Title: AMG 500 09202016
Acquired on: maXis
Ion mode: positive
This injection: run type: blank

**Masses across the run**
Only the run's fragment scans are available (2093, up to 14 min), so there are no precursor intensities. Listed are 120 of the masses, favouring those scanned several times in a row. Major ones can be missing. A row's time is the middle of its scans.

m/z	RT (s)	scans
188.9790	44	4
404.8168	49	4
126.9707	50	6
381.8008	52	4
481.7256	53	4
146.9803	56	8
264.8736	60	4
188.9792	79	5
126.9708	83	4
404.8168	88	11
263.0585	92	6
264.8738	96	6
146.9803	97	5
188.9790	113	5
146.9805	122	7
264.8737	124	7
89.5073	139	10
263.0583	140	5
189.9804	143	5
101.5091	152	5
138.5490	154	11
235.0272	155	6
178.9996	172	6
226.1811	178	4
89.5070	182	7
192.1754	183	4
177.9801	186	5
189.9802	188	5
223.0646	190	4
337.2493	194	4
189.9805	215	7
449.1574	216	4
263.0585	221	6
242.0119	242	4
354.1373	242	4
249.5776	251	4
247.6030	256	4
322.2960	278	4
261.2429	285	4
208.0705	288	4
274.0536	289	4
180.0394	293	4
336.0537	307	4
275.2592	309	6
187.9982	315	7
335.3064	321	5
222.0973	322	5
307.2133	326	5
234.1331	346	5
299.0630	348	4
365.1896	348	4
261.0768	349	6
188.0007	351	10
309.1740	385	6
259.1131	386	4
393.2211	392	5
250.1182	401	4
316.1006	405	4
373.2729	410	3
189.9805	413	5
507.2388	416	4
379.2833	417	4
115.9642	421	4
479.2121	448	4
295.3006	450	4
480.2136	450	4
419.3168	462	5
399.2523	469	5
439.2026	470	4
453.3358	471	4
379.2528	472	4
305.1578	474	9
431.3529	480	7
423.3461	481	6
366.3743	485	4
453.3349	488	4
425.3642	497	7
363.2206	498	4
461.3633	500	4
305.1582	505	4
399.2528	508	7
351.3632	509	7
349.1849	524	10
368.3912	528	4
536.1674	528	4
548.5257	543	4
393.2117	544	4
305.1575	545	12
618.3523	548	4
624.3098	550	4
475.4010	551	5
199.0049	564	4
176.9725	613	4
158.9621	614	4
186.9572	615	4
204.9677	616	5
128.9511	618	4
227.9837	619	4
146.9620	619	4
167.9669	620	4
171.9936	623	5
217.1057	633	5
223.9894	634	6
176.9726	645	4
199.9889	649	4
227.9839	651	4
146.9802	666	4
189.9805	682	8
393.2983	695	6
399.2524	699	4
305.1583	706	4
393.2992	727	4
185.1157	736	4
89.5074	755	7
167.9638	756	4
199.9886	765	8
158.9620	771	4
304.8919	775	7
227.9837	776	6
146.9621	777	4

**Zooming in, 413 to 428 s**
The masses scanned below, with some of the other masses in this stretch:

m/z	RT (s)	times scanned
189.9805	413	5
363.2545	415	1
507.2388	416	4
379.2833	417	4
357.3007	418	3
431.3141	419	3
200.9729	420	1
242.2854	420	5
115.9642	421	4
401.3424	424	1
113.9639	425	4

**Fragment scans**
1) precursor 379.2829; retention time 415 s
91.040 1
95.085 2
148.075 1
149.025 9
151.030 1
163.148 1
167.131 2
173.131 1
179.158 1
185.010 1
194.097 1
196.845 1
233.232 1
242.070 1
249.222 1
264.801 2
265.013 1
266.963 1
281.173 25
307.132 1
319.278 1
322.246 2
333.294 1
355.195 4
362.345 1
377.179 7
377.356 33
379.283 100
Ion formula C21H40NaO4+; adduct and structure open. This ion alone may not settle the call.

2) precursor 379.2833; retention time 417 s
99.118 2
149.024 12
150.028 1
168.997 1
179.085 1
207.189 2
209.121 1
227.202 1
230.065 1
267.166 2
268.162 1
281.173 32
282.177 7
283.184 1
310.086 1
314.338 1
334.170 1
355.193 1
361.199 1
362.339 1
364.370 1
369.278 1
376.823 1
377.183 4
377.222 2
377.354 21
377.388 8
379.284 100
Ion formula probably C21H40NaO4+. This ion alone may not settle the call.

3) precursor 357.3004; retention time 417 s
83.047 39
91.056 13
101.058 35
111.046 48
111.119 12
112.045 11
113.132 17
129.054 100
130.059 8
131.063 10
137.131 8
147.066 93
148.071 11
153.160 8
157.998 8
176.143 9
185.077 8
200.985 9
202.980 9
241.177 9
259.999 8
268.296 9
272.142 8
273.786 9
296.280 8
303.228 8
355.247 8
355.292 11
Ion formula C21H41O4+; adduct and structure open. This scan alone may not settle the call.

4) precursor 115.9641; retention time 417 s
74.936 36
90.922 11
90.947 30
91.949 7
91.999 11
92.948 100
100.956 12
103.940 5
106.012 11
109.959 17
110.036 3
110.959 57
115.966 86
Reads as nickel adduct ion (NiC2H4NO+). Estimated probability 0.61.

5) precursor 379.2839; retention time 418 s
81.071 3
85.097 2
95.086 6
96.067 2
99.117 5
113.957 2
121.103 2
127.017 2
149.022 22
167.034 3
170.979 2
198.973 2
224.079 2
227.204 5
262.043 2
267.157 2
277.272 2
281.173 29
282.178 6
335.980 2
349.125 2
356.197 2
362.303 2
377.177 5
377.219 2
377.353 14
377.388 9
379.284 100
Ion formula C21H40NaO4+; adduct and structure open. This ion alone may not settle the call.

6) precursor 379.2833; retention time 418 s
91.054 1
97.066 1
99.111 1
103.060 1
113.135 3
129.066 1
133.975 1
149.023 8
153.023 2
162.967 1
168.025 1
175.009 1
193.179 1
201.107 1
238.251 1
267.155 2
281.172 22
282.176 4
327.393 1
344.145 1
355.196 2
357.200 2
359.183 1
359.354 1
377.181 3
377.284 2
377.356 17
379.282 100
Ion formula C21H40NaO4+; adduct and structure open. This ion alone may not settle the call.

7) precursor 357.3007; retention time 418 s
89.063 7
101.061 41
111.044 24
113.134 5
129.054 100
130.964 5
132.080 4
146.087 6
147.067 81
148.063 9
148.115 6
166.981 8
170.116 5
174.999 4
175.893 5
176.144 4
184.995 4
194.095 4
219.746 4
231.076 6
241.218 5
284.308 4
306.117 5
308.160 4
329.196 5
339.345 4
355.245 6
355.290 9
C21H41O4+; most likely C21H40O4 as [M+H]+. No structure assigned. Estimated probability 0.97. Class: Fatty Acyls.
Annotated peaks: 129.054: C6H9O3+; 111.044: C6H7O2+

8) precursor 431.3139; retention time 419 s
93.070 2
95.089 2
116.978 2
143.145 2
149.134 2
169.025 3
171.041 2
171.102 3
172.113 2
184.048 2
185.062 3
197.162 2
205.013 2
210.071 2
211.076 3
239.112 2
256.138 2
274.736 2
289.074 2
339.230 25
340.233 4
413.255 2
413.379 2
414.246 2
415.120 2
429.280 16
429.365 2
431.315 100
No formula scored well. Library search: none.

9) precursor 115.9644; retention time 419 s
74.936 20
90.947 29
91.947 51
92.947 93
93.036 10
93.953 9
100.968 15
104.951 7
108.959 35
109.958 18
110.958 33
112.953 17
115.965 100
Reads as inorganic or metal-containing ion. This scan alone may not settle the call. Estimated probability 0.69.

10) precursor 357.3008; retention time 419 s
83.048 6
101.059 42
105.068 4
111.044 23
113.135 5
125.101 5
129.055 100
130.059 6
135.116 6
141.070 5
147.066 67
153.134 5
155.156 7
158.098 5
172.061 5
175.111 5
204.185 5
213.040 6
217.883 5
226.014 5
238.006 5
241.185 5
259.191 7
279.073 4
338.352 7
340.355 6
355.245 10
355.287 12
C21H41O4+; most likely C21H40O4 as [M+H]+. No structure assigned. Estimated probability 0.89. Class: Fatty Acyls.
Annotated peaks: 259.191: C14H27O4+ (C7H14 lost); 175.111: C12H15O+; 147.066: C6H11O4+; 135.116: C10H15+; 129.055: C6H9O3+; 111.044: C6H7O2+; 101.059: C5H9O2+

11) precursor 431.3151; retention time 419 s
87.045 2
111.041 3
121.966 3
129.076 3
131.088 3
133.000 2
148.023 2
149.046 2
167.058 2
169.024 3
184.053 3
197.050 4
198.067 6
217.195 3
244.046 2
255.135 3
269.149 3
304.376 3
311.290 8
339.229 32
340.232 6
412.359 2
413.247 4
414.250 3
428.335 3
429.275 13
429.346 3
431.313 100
Ion formula probably C27H43O4+.

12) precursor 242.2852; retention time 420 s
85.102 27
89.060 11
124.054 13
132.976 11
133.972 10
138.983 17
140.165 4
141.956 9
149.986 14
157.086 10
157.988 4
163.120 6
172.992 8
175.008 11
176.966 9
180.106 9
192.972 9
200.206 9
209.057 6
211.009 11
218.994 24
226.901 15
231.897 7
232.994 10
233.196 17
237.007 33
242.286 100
No formula scored well. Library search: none.

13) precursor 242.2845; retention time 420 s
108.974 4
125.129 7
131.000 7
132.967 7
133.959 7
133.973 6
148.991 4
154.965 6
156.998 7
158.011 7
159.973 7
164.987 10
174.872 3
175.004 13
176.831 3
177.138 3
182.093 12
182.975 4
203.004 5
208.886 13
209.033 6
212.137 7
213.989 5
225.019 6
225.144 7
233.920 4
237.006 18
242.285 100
Ion formula probably C16H36N+.

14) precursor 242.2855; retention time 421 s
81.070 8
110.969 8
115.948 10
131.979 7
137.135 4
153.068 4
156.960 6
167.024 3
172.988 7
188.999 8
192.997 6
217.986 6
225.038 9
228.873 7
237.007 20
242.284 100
Ion formula probably C16H36N+. This scan alone may not settle the call.

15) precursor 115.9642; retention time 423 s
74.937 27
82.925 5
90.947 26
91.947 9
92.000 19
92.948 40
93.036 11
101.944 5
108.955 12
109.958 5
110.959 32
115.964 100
Reads as nickel adduct ion (NiC2H4NO+). Estimated probability 0.61.

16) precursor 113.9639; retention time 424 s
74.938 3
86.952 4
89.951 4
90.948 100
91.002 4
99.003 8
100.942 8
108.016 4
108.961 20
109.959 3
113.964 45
Reads as inorganic or metal-containing ion. Estimated probability 0.80.

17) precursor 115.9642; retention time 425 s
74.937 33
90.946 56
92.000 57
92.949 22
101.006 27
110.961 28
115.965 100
Reads as inorganic or metal-containing ion. Estimated probability 0.80.

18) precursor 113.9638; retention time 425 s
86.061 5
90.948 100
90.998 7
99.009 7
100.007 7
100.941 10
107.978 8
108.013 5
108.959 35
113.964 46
Reads as inorganic or metal-containing ion. Estimated probability 0.80.

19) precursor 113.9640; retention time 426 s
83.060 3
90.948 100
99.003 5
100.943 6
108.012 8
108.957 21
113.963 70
Reads as inorganic or metal-containing ion. Estimated probability 0.80.

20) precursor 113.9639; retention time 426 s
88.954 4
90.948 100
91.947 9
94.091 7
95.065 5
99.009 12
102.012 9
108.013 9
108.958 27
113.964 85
Reads as inorganic or metal-containing ion. Estimated probability 0.80.

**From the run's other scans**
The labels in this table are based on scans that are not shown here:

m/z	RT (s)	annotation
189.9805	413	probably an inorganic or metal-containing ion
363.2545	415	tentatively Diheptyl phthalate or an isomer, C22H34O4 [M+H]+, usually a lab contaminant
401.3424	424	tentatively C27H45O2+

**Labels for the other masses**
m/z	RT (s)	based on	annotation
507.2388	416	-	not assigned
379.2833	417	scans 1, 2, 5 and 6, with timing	probably [M+Na]+ of the molecule that gives 357.3007 (C21H40O4)
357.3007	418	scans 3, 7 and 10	probably C21H40O4 [M+H]+
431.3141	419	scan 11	tentatively C27H43O4+
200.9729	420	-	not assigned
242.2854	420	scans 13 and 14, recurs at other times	tentatively C16H36N+ (perhaps background, or a peak's tail)
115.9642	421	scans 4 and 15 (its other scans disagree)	probably a nickel adduct ion
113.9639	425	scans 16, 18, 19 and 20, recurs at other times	probably an inorganic or metal-containing ion (perhaps background, or a peak's tail)

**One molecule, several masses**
- At 418 s, 2 masses probably come from one molecule, C21H40O4: 357.3007 [M+H]+ and 379.2833 [M+Na]+.